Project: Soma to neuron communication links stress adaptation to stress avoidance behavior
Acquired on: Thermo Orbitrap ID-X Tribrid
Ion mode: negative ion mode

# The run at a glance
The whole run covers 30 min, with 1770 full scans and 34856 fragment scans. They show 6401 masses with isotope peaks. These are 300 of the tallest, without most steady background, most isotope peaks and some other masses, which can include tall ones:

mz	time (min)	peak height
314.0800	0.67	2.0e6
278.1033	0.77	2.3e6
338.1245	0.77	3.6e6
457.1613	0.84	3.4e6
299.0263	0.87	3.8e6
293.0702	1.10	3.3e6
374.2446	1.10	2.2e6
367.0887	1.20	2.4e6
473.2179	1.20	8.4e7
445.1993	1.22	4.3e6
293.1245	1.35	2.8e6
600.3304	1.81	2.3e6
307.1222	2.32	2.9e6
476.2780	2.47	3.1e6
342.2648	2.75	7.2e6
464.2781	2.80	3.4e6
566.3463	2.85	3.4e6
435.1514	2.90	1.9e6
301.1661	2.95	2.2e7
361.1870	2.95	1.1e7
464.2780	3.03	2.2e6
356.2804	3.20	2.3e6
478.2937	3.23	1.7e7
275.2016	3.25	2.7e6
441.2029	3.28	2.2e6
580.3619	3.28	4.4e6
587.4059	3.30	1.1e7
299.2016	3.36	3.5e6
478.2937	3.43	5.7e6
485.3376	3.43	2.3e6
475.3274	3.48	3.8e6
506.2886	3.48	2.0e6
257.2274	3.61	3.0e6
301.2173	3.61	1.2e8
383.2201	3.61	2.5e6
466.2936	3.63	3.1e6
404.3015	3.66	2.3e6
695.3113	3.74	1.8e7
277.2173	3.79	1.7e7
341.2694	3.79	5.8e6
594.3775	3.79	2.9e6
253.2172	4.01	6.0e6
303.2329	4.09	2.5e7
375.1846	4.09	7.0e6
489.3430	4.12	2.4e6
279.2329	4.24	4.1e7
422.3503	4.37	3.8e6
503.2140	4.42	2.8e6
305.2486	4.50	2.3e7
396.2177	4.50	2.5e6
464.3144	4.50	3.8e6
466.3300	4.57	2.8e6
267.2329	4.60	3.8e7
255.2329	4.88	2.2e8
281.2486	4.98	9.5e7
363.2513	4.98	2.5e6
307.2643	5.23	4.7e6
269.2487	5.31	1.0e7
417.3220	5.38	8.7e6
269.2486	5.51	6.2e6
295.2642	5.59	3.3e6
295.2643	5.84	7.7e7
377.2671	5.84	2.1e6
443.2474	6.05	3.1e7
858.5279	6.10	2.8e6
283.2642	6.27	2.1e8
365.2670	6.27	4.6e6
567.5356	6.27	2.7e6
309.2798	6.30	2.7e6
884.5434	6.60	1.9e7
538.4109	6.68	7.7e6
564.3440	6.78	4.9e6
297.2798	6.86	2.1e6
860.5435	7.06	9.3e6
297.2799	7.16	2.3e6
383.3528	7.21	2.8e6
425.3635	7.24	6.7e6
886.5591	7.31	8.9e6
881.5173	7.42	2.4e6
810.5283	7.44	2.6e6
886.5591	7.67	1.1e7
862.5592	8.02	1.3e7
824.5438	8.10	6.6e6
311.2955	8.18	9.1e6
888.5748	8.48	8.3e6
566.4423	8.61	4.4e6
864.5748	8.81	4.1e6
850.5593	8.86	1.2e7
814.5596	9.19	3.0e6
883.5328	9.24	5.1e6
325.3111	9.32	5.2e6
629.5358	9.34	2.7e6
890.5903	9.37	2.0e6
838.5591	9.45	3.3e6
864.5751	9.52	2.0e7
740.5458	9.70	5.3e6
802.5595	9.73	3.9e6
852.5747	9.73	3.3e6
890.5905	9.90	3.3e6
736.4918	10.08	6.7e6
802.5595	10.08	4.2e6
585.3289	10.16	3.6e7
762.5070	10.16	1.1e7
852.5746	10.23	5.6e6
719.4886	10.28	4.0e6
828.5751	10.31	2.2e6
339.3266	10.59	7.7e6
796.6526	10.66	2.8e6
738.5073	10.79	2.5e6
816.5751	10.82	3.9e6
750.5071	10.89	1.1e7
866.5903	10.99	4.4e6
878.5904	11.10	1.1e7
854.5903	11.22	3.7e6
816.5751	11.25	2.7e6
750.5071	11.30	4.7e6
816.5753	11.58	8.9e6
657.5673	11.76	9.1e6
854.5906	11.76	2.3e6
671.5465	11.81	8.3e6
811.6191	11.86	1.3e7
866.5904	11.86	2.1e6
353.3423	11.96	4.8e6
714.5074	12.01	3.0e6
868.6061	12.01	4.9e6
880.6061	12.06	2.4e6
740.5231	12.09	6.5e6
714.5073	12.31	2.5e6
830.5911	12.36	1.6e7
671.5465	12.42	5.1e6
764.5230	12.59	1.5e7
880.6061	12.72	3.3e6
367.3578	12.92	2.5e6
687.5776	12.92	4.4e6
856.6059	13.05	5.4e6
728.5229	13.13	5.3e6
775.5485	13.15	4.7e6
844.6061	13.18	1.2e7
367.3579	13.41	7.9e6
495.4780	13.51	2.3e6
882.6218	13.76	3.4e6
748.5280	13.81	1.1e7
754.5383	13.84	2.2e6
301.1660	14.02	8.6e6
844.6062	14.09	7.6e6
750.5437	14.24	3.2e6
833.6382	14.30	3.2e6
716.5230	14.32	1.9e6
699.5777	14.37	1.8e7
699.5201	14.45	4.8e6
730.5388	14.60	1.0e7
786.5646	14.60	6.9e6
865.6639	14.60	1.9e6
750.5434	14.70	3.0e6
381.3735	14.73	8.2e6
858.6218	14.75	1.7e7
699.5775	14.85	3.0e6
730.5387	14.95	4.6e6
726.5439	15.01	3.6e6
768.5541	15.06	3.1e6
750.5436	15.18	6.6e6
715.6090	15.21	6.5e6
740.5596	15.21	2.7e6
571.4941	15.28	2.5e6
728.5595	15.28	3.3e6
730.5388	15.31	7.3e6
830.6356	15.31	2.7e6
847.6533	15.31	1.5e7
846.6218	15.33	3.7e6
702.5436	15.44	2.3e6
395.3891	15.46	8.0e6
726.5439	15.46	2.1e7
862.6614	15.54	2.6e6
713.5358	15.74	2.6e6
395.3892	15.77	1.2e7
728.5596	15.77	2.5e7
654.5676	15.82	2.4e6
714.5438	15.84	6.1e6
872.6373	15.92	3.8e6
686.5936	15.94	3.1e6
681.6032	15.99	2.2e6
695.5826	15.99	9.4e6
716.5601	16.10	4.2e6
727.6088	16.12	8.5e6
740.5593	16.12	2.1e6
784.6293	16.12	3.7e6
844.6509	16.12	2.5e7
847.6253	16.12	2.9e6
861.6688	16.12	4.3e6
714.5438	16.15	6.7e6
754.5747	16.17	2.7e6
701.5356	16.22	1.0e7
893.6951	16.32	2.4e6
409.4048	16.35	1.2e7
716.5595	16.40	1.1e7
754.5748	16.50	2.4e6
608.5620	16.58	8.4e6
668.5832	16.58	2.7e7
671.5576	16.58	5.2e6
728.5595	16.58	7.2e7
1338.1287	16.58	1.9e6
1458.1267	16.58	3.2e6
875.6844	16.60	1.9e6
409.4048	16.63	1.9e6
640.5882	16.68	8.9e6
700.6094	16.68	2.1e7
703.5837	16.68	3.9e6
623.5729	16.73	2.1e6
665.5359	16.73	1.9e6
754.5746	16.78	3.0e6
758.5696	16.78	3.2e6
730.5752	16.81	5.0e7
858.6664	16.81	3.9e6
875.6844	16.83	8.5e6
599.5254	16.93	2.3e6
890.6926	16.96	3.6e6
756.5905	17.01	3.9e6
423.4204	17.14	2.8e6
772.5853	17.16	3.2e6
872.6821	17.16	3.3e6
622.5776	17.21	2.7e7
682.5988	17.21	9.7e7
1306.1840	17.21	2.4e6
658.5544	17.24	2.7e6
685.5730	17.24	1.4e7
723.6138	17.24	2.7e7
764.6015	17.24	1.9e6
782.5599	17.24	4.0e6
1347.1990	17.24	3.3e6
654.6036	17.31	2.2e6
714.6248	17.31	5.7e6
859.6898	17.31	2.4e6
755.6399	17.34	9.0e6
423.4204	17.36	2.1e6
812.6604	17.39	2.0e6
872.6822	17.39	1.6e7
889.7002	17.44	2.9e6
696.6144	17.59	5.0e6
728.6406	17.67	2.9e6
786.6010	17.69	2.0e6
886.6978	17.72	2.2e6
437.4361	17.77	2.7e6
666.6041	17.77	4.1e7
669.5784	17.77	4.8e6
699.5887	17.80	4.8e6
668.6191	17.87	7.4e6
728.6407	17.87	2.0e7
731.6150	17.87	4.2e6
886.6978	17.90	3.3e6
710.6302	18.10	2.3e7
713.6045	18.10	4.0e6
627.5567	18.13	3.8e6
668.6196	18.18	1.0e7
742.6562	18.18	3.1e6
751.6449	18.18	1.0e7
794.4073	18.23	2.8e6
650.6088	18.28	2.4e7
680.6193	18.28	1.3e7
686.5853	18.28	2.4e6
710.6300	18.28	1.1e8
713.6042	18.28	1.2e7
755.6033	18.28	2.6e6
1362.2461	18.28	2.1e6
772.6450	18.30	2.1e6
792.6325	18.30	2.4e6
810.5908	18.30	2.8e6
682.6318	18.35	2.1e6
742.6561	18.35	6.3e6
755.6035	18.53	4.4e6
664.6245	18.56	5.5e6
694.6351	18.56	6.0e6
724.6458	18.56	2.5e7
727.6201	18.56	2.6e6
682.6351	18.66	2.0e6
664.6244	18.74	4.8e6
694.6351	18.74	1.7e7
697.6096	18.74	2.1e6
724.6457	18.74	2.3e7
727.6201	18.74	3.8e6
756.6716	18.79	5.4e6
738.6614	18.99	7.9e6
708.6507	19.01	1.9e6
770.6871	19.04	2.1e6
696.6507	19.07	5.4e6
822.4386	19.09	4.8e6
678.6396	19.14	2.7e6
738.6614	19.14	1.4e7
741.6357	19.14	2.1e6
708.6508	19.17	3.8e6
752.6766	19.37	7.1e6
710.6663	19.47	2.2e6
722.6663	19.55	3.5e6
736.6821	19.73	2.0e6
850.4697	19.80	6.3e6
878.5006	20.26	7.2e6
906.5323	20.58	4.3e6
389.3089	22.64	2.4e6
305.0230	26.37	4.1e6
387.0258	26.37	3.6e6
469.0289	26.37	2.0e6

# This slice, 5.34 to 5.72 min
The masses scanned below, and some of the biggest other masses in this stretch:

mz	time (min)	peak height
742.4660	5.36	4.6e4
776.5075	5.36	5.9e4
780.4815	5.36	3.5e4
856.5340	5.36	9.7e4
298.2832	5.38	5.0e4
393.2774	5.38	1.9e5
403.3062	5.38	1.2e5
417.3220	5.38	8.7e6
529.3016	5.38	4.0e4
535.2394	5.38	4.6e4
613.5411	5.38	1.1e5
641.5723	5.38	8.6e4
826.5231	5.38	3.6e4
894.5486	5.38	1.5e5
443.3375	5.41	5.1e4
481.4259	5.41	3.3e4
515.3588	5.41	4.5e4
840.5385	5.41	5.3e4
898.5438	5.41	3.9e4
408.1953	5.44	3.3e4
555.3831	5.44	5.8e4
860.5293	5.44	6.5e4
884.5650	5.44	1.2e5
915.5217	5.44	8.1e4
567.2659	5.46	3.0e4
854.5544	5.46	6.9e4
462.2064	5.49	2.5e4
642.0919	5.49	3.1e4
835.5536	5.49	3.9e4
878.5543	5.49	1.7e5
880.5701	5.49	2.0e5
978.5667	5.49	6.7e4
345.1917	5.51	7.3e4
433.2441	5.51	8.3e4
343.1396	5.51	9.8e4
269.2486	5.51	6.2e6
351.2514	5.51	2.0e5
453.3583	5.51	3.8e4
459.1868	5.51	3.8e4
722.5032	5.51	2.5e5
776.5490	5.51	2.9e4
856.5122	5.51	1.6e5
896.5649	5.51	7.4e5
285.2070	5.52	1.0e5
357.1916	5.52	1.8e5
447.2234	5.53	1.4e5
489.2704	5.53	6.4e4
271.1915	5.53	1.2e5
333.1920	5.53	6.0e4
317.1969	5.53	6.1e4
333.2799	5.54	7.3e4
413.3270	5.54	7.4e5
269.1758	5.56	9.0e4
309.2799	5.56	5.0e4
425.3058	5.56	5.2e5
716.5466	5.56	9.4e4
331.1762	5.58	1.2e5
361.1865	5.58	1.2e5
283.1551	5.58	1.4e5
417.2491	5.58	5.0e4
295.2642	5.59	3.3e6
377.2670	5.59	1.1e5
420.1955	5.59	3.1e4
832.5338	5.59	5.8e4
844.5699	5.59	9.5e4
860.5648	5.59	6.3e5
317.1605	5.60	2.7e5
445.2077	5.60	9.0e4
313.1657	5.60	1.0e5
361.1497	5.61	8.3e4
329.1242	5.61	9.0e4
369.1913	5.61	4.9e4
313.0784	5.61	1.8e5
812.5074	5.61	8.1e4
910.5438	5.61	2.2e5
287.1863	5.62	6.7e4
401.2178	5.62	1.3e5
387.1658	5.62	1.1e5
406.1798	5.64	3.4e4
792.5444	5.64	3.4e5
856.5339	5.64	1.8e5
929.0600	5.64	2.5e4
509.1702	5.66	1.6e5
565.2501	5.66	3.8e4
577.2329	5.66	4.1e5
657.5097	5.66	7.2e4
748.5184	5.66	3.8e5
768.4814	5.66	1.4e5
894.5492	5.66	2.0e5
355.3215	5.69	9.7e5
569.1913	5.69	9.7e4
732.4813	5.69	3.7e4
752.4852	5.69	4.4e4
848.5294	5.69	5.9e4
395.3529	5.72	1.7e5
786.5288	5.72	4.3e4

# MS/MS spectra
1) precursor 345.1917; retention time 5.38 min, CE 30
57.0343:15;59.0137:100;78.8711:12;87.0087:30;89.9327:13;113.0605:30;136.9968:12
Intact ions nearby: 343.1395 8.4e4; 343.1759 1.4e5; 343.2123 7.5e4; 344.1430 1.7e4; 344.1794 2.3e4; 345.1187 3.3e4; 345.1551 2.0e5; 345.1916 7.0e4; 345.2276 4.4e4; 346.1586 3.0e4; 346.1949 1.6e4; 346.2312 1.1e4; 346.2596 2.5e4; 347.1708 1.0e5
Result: Composition C17H29O7-; not identified further. Confidence 0.98.
Peak formulas, by exact mass: 113.0605 C6H9O2- | 87.0087 C3H3O3- | 59.0137 C2H3O2- | 57.0343 C3H5O-

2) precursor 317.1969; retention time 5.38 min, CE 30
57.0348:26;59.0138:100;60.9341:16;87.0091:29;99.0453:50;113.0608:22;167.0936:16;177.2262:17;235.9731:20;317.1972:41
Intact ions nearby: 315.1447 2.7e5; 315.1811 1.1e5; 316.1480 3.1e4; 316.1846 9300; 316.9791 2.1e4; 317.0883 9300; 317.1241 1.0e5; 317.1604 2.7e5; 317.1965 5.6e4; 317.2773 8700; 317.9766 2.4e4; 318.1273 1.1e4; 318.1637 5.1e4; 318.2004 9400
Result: Composition C16H29O6-; not identified further. Confidence 0.98.
Peak formulas, by exact mass: 317.1972 C16H29O6- precursor | 113.0608 C6H9O2- | 99.0453 C5H7O2- | 87.0091 C3H3O3- | 59.0138 C2H3O2- | 57.0348 C3H5O-

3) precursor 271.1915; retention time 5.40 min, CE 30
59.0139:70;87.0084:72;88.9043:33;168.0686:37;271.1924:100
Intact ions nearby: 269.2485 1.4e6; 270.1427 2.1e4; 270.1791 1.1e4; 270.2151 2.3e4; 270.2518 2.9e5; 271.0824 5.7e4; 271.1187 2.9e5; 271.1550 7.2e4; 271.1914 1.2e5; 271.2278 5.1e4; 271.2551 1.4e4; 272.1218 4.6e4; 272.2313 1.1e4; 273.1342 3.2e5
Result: Composition C15H27O4-; not identified further. Confidence 0.94.
Peak formulas, by exact mass: 271.1924 C15H27O4- precursor | 87.0084 C3H3O3- | 59.0139 C2H3O2-

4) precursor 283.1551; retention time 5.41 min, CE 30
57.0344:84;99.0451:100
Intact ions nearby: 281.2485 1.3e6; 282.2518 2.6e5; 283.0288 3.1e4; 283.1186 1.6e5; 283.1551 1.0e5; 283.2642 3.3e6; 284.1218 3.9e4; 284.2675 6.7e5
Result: Composition C15H23O5-; not identified further. Confidence 0.97.
Peak formulas, by exact mass: 99.0451 C5H7O2- | 57.0344 C3H5O-

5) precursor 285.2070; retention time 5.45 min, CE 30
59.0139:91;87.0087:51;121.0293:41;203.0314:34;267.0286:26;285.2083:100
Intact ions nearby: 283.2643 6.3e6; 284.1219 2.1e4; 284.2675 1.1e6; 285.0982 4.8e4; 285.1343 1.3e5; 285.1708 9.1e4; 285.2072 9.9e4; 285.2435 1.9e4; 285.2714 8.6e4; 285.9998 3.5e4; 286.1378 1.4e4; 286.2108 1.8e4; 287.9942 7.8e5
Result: Composition C16H29O4-; not identified further. Confidence 0.96.
Peak formulas, by exact mass: 285.2083 C16H29O4- precursor | 121.0293 C7H5O2- | 87.0087 C3H3O3- | 59.0139 C2H3O2-

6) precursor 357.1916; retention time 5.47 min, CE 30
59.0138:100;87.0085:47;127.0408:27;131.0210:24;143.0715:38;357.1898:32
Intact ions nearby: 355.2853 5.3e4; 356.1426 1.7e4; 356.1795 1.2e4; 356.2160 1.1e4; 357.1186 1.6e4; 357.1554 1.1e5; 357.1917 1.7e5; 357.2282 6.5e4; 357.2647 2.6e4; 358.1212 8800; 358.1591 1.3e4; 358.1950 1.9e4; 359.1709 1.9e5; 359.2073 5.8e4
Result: Composition C18H29O7-; not identified further. Confidence 0.98.
Peak formulas, by exact mass: 357.1898 C18H29O7- precursor | 143.0715 C7H11O3- | 127.0408 C6H7O3- | 87.0085 C3H3O3- | 59.0138 C2H3O2-

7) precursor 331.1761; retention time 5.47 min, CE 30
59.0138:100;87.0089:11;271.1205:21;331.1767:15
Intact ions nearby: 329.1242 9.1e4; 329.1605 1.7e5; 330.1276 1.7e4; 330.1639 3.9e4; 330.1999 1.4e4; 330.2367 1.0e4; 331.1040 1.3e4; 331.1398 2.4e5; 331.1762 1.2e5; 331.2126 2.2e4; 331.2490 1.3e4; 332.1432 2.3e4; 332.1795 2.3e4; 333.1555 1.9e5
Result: Composition C16H27O7-; not identified further. Confidence 0.98.
Peak formulas, by exact mass: 331.1767 C16H27O7- precursor | 87.0089 C3H3O3- | 59.0138 C2H3O2-

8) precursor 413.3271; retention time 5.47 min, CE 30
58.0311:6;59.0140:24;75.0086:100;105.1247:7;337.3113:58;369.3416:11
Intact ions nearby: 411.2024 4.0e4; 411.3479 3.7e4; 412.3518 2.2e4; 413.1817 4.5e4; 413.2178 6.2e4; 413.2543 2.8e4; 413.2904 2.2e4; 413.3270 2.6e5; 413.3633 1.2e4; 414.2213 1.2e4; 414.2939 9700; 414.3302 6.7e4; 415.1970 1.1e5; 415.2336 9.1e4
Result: Tentative composition C24H45O5-. Confidence 0.63.
Peak formulas, by exact mass: 337.3113 C22H41O2- | 75.0086 C2H3O3- | 59.0140 C2H3O2-

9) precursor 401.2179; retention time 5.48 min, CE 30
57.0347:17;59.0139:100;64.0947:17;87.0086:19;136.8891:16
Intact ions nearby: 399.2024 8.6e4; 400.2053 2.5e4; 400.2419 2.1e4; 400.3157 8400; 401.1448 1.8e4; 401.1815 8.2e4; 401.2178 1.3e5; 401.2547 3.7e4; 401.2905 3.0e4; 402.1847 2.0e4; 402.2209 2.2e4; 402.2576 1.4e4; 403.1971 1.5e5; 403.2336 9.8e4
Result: Composition C20H33O8-; not identified further. Confidence 0.95.
Peak formulas, by exact mass: 87.0086 C3H3O3- | 59.0139 C2H3O2- | 57.0347 C3H5O-

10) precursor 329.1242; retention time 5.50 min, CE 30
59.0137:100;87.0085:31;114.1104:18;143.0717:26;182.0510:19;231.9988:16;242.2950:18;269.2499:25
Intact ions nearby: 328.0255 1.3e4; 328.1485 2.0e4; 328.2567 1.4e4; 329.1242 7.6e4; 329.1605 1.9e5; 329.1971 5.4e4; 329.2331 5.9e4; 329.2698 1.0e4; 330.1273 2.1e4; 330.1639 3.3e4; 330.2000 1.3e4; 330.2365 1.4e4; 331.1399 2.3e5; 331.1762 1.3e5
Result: Tentative composition C15H21O8-. A better scan would help confirm this. Confidence 0.86. The spectrum may be mixed.
Peak formulas, by exact mass: 143.0717 C7H11O3- | 87.0085 C3H3O3- | 59.0137 C2H3O2-

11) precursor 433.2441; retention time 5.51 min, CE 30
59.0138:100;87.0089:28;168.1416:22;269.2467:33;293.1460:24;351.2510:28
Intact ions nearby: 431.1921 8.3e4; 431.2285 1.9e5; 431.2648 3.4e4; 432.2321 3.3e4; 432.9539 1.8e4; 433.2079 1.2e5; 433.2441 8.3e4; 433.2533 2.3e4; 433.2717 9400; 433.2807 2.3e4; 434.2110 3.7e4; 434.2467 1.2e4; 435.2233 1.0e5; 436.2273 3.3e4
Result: Tentative composition C21H37O9-. A better scan would help confirm this. Confidence 0.71. The spectrum may be mixed.
Peak formulas, by exact mass: 87.0089 C3H3O3- | 59.0138 C2H3O2-

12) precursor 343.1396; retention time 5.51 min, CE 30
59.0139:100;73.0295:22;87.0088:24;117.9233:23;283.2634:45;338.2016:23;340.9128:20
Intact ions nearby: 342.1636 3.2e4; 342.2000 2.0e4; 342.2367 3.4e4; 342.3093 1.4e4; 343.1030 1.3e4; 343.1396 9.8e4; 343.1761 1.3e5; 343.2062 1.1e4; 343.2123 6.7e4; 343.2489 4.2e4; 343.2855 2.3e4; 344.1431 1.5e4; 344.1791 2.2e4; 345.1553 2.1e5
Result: Tentative composition C16H23O8-. A better scan would help confirm this. Confidence 0.83. The spectrum may be mixed.
Peak formulas, by exact mass: 87.0088 C3H3O3- | 73.0295 C3H5O2- | 59.0139 C2H3O2-

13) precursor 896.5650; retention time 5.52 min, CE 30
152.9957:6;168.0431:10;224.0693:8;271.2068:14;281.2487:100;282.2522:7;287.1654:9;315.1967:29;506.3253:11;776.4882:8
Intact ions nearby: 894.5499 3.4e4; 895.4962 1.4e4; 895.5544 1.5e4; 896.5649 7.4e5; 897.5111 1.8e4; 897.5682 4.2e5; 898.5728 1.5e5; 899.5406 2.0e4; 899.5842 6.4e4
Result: Likely formula C46H80NO10P ([M+CH3COO]-, ion C48H83NO12P-). Confidence 0.74.
Peak formulas, by exact mass: 776.4882 C43H71NO9P- | 506.3253 C25H49NO7P- | 315.1967 C20H27O3- | 287.1654 C18H23O3- | 281.2487 C18H33O2- | 271.2068 C19H27O- | 224.0693 C7H15NO5P- | 168.0431 C4H11NO4P- | 152.9957 C3H6O5P-
Ranked candidates for C46H80NO10P [M+CH3COO]-: CCCCCCCCC=CCCCCCCCC(=O)OCC(COP(=O)([O-])OCC[N+](C)(C)C)OC(=O)CCCC=CCC1C=CC(=O)C1C=CC(O)CCCCC, p=0.14 | CCCCCCC=CCCCCCCCCCC(=O)OC(COC(=O)CCCC=CCC1C=CC(=O)C1C=CC(O)CCCCC)COP(=O)([O-])OCC[N+](C)(C)C, p=0.07 | something else, p=0.79

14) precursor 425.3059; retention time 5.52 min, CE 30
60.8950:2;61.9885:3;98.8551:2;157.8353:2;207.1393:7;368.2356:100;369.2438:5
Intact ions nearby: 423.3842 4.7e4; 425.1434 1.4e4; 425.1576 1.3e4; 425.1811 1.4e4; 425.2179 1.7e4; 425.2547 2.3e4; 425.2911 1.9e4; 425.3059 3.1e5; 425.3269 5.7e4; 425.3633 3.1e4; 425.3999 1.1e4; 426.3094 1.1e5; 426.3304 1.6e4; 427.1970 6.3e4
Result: Likely formula C28H42O3 ([M-H]-, ion C28H41O3-). Confidence 0.81.
Peak formulas, by exact mass: 369.2438 C24H33O3- | 368.2356 C24H32O3-• | 207.1393 C13H19O2-
Ranked candidates for C28H42O3 [M-H]-: CC(C)(C)c1cc(O)cc(C(C)(C)C)c1Oc1c(C(C)(C)C)cc(O)cc1C(C)(C)C, p=0.11 | CC(C)(C)c1cc(Oc2cc(C(C)(C)C)c(O)c(C(C)(C)C)c2)cc(C(C)(C)C)c1O, p=0.08 | CC(C)(C)c1cc(Oc2cc(C(C)(C)C)c(O)cc2C(C)(C)C)c(C(C)(C)C)cc1O, p=0.04 | 3,5-dibutyl-4-(2,6-dibutyl-4-hydroxyphenoxy)phenol, CCCCc1cc(O)cc(CCCC)c1Oc1c(CCCC)cc(O)cc1CCCC, p=0.04 | something else, p=0.73

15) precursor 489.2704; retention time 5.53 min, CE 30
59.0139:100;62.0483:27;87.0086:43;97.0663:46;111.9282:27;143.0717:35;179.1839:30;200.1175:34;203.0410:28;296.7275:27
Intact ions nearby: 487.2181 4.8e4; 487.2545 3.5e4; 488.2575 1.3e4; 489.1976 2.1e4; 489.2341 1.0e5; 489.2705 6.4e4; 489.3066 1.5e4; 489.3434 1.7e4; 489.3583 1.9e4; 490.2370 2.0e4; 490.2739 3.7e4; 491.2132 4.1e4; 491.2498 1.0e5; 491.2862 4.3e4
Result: Tentative composition C24H41O10-. A better scan would help confirm this. Confidence 0.89. The spectrum may be mixed.
Peak formulas, by exact mass: 143.0717 C7H11O3- | 97.0663 C6H9O- | 87.0086 C3H3O3- | 59.0139 C2H3O2-

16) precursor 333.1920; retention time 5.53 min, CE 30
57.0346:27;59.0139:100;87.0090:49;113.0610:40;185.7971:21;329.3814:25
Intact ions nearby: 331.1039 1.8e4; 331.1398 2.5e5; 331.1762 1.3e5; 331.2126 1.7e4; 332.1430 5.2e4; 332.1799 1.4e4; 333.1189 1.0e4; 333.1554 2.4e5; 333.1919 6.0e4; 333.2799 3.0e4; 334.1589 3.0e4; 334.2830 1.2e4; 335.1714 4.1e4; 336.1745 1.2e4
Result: Candidate ion formulas, none certain: C16H29O7-, score 0.73. Under C16H29O7-: fragment formulas: 113.0610 C6H9O2-, 87.0090 C3H3O3-, 59.0139 C2H3O2-, 57.0346 C3H5O-. The spectrum may be mixed.

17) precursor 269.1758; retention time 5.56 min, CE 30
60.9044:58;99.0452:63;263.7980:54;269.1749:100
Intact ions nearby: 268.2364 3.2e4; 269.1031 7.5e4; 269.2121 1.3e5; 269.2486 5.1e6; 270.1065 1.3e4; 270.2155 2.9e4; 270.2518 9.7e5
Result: Tentative composition C15H25O4-. The spectrum may be mixed.

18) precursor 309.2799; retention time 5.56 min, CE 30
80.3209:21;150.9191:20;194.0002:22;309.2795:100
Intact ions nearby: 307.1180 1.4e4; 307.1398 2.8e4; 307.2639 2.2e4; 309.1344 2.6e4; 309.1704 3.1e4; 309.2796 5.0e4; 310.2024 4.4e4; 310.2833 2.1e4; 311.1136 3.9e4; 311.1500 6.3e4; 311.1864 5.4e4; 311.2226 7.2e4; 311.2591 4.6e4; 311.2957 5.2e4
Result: Tentative composition C20H37O2-. Another ion of the same compound would help confirm this. The spectrum may be mixed.

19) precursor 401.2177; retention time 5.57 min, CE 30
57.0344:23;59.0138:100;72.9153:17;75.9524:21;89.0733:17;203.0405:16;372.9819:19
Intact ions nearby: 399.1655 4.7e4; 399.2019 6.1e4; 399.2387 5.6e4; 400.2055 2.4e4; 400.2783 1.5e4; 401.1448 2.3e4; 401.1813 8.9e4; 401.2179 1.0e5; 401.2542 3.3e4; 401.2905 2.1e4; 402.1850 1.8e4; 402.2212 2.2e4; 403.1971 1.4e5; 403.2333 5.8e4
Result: Composition C20H33O8-; not identified further. Confidence 0.99.
Peak formulas, by exact mass: 59.0138 C2H3O2- | 57.0344 C3H5O-

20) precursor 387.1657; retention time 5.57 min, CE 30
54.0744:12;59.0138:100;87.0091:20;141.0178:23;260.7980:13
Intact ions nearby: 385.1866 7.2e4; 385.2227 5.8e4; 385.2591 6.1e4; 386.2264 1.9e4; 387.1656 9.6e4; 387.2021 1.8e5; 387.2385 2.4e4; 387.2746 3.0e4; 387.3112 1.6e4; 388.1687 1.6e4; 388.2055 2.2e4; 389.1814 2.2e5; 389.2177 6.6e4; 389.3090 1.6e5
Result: Composition C18H27O9-; not identified further. Confidence 0.92.
Peak formulas, by exact mass: 87.0091 C3H3O3- | 59.0138 C2H3O2-

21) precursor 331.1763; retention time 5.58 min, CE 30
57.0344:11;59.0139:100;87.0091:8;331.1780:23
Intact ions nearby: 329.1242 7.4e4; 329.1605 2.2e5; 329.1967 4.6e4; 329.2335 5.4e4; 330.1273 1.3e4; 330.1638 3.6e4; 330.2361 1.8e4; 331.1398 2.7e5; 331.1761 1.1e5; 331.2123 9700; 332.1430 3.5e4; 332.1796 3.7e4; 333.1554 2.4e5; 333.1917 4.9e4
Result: Composition C16H27O7-; not identified further. Confidence 0.94.
Peak formulas, by exact mass: 331.1780 C16H27O7- precursor | 87.0091 C3H3O3- | 59.0139 C2H3O2- | 57.0344 C3H5O-

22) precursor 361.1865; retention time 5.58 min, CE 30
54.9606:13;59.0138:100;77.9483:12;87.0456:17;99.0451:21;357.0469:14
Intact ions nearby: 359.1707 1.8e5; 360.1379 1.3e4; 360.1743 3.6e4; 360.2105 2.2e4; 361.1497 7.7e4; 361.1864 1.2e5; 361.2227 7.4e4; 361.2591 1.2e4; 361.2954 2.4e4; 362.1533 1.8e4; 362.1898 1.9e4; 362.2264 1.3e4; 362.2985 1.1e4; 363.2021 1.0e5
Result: Composition C17H29O8-; not identified further. Confidence 0.97.
Peak formulas, by exact mass: 99.0451 C5H7O2- | 87.0456 C4H7O2- | 59.0138 C2H3O2-

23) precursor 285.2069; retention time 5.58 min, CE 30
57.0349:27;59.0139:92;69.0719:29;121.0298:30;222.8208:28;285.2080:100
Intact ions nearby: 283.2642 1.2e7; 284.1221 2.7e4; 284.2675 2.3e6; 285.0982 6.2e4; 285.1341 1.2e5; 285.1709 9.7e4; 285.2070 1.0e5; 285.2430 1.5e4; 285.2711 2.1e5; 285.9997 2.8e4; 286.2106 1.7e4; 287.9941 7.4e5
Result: Composition C16H29O4-; not identified further. Confidence 0.99.
Peak formulas, by exact mass: 285.2080 C16H29O4- precursor | 121.0298 C7H5O2- | 69.0719 C5H9- | 59.0139 C2H3O2- | 57.0349 C3H5O-

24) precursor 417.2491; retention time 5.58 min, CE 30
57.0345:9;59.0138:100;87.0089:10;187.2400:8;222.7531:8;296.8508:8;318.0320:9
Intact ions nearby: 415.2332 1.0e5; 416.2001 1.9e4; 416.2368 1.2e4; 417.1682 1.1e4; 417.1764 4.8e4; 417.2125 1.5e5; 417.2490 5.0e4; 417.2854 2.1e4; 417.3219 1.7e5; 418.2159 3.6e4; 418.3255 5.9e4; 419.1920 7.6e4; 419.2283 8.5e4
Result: Composition C21H37O8-; not identified further. Confidence 0.96.
Peak formulas, by exact mass: 87.0089 C3H3O3- | 59.0138 C2H3O2- | 57.0345 C3H5O-

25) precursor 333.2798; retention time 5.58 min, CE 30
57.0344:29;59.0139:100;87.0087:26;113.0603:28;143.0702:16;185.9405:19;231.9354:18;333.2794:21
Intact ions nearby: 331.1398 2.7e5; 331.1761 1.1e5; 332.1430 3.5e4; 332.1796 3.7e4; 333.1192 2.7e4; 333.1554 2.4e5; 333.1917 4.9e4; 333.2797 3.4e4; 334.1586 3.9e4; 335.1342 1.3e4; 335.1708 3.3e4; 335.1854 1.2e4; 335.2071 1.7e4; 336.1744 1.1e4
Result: Candidate ion formulas, none certain: C22H37O2-, score 0.34. The spectrum may be mixed.

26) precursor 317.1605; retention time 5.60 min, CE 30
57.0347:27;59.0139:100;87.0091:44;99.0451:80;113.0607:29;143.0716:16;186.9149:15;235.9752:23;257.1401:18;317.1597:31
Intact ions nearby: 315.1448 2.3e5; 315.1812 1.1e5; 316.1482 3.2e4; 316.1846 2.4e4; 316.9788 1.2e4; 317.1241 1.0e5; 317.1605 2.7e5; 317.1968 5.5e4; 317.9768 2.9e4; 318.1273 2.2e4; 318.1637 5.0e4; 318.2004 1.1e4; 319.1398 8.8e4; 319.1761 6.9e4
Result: Composition C15H25O7-; not identified further. Confidence 0.92.
Peak formulas, by exact mass: 317.1597 C15H25O7- precursor | 257.1401 C13H21O5- | 143.0716 C7H11O3- | 113.0607 C6H9O2- | 99.0451 C5H7O2- | 87.0091 C3H3O3- | 59.0139 C2H3O2- | 57.0347 C3H5O-

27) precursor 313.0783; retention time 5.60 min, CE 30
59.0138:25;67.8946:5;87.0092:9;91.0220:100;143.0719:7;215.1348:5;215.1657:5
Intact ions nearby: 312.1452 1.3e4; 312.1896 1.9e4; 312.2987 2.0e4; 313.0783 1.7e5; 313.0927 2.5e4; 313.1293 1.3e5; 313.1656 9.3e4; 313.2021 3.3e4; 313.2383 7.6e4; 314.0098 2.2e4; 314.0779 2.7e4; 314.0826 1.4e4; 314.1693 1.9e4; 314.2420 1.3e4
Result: Candidate ion formulas, none certain: C11H21O6S2-, score 0.83. Top candidate: [M-H]- of C11H22O6S2. Under C11H21O6S2-: peaks explained: 143.0719 C7H11O3-, 91.0220 C3H7OS-, 87.0092 C3H3O3-, 59.0138 C2H3O2-. The spectrum may be mixed.

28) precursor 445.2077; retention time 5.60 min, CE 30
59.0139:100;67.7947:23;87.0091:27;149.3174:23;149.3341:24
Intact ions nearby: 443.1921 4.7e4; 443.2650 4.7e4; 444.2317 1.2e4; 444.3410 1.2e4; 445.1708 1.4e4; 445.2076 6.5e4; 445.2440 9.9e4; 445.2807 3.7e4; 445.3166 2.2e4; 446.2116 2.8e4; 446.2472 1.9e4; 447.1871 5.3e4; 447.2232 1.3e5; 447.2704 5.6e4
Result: Tentative composition C21H33O10-. A better scan would help confirm this. Confidence 0.84. The spectrum may be mixed.
Peak formulas, by exact mass: 87.0091 C3H3O3- | 59.0139 C2H3O2-

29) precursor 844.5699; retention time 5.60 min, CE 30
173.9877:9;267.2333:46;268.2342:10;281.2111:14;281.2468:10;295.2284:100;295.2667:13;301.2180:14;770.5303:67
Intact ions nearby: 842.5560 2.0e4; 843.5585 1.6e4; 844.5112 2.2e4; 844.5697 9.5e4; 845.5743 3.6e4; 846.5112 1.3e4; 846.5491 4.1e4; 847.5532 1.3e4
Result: Likely formula C43H80NO9P ([M+CH3COO]-, ion C45H83NO11P-). Confidence 0.75. Likely class: Glycerophospholipids.
Peak formulas, by exact mass: 301.2180 C20H29O2- | 295.2284 C18H31O3- | 267.2333 C17H31O2-

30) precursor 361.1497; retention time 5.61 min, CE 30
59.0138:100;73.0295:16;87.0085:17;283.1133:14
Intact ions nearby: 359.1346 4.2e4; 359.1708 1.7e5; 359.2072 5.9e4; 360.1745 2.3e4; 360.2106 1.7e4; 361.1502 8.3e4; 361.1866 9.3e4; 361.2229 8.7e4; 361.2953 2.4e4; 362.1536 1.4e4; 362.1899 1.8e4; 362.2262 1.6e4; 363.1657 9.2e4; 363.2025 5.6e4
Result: Tentative composition C16H25O9-. Confidence 0.85. The spectrum may be mixed.
Peak formulas, by exact mass: 87.0085 C3H3O3- | 73.0295 C3H5O2- | 59.0138 C2H3O2-

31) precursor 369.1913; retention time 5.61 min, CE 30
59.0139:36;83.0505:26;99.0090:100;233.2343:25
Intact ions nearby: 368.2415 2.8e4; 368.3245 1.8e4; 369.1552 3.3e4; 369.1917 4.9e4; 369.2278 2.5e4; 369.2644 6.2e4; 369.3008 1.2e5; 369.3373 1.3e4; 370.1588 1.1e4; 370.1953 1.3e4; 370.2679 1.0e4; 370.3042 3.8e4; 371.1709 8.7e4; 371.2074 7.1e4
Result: Tentative composition C19H29O7-. Confidence 0.58. The spectrum may be mixed.
Peak formulas, by exact mass: 99.0090 C4H3O3- | 83.0505 C5H7O- | 59.0139 C2H3O2-

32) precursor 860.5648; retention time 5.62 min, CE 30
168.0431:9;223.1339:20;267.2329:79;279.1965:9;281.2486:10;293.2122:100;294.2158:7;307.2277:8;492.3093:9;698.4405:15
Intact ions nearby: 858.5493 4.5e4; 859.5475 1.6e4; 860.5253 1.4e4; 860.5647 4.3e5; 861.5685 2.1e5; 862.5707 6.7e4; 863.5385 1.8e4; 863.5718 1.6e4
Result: Tentatively the lipid PC 36:3;O2 (C44H82NO10P, [M+HCOO]-). Confidence 0.55.
Peak formulas, by exact mass: 698.4405 C37H65NO9P- | 492.3093 C24H47NO7P- | 307.2277 C19H31O3- | 293.2122 C18H29O3- | 281.2486 C18H33O2- | 279.1965 C17H27O3- | 267.2329 C17H31O2- | 223.1339 C13H19O3- | 168.0431 C4H11NO4P-

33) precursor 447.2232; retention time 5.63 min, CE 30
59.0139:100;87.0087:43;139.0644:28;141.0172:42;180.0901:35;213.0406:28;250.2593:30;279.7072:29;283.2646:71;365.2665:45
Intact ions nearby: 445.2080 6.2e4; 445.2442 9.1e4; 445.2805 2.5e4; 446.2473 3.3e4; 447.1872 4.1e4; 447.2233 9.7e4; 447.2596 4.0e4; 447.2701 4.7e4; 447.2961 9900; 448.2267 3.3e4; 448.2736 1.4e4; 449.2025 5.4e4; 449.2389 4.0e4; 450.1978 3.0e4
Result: Tentative composition C21H35O10-. A better scan would help confirm this. Confidence 0.87. The spectrum may be mixed.
Peak formulas, by exact mass: 213.0406 C9H9O6- | 87.0087 C3H3O3- | 59.0139 C2H3O2-

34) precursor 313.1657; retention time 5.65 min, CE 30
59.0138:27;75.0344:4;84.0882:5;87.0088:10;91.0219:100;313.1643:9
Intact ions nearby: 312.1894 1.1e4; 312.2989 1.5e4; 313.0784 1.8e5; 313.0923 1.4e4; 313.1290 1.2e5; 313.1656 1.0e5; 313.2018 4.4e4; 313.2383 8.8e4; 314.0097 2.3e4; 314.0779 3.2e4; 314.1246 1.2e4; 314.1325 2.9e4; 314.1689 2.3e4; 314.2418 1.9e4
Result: Tentative composition C16H25O6-. A better scan would help confirm this. Some main peaks are unassigned, so the spectrum may be mixed. The spectrum may be mixed.

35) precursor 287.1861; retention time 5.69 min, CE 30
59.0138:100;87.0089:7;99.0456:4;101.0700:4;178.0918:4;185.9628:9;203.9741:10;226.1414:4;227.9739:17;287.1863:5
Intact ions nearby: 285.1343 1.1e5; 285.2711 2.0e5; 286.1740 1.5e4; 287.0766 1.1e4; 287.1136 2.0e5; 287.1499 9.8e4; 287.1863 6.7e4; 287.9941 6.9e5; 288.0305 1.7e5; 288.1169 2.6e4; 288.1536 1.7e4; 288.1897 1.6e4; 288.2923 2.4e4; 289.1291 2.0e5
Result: Tentative composition C15H27O5-. Another ion of the same compound would help confirm this. Confidence 0.85. The spectrum may be mixed.
Peak formulas, by exact mass: 287.1863 C15H27O5- precursor | 87.0089 C3H3O3- | 59.0138 C2H3O2-

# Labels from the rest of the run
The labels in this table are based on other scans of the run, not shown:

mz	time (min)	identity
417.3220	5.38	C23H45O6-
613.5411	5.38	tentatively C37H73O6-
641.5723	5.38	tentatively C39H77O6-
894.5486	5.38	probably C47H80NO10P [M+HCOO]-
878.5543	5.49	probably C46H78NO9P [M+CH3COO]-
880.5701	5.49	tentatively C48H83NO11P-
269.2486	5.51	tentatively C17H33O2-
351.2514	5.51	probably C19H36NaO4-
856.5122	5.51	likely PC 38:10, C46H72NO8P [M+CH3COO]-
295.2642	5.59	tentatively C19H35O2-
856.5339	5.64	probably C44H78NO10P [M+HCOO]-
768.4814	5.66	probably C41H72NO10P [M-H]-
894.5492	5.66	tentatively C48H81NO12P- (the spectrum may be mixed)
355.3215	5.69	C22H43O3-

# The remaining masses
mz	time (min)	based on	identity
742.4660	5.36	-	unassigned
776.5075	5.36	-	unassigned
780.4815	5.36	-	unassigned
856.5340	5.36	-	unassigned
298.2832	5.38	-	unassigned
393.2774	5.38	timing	probably [M+Cl]- of the molecule that gives 417.3220 (C21H42O4)
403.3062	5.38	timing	probably [M+HCOO]- of the molecule that gives 417.3220 (C21H42O4)
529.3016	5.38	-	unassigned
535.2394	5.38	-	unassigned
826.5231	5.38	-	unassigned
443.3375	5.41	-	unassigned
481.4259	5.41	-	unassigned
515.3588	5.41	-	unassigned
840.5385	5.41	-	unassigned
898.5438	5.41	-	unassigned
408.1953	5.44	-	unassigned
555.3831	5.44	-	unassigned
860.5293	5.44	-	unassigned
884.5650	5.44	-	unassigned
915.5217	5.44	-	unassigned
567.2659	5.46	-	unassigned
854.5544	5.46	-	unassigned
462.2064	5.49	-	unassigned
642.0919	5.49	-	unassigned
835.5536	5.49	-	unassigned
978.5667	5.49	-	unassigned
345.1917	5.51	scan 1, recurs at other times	C17H29O7- (perhaps background, or a peak's tail)
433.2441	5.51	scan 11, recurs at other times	tentatively C21H37O9- (the spectrum may be mixed) (perhaps background, or a peak's tail)
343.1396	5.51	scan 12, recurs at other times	tentatively C16H23O8- (the spectrum may be mixed) (perhaps background, or a peak's tail)
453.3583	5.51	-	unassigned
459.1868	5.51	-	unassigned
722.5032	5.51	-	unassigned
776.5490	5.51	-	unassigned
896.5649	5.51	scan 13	probably C46H80NO10P [M+CH3COO]-
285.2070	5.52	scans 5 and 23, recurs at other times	C16H29O4- (perhaps background, or a peak's tail)
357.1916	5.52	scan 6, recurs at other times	C18H29O7- (perhaps background, or a peak's tail)
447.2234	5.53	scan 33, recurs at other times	tentatively C21H35O10- (the spectrum may be mixed) (perhaps background, or a peak's tail)
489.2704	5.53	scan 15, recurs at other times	tentatively C24H41O10- (the spectrum may be mixed) (perhaps background, or a peak's tail)
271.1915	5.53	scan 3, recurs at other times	C15H27O4- (perhaps background, or a peak's tail)
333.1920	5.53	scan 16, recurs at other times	unassigned (perhaps background, or a peak's tail)
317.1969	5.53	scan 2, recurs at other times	C16H29O6- (perhaps background, or a peak's tail)
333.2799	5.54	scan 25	unassigned
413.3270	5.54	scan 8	tentatively C24H45O5-
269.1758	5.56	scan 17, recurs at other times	tentatively C15H25O4- (the spectrum may be mixed) (perhaps background, or a peak's tail)
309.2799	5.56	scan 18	tentatively C20H37O2- (the spectrum may be mixed)
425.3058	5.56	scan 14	probably C28H42O3 [M-H]-
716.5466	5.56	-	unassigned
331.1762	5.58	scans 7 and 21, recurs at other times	C16H27O7- (perhaps background, or a peak's tail)
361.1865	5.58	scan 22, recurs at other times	C17H29O8- (perhaps background, or a peak's tail)
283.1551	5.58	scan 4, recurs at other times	C15H23O5- (perhaps background, or a peak's tail)
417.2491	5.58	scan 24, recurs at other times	C21H37O8- (perhaps background, or a peak's tail)
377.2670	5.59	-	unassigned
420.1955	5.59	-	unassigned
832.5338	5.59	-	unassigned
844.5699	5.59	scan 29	probably C43H80NO9P [M+CH3COO]-
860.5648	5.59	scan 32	tentatively PC 36:3;O2, C44H82NO10P [M+HCOO]-
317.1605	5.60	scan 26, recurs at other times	C15H25O7- (perhaps background, or a peak's tail)
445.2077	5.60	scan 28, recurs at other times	tentatively C21H33O10- (the spectrum may be mixed) (perhaps background, or a peak's tail)
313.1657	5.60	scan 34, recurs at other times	tentatively C16H25O6- (the spectrum may be mixed) (perhaps background, or a peak's tail)
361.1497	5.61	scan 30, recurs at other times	tentatively C16H25O9- (the spectrum may be mixed) (perhaps background, or a peak's tail)
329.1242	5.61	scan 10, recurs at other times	tentatively C15H21O8- (the spectrum may be mixed) (perhaps background, or a peak's tail)
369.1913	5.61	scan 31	tentatively C19H29O7- (the spectrum may be mixed)
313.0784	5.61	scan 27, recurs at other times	unassigned (perhaps background, or a peak's tail)
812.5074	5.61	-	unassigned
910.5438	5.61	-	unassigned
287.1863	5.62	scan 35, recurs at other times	tentatively C15H27O5- (the spectrum may be mixed) (perhaps background, or a peak's tail)
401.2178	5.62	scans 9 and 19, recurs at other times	C20H33O8- (perhaps background, or a peak's tail)
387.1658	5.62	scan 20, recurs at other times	C18H27O9- (perhaps background, or a peak's tail)
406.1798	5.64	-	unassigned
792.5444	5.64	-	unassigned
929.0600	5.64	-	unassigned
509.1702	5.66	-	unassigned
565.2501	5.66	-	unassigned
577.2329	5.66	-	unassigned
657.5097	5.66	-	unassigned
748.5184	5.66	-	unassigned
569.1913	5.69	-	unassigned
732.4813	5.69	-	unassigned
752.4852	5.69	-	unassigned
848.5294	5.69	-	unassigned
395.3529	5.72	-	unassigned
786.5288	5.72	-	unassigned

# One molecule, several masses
- At 5.38 min, 3 masses probably come from one molecule, C21H42O4: 417.3220 [M+CH3COO]-, 403.3062 [M+HCOO]- and 393.2774 [M+Cl]-.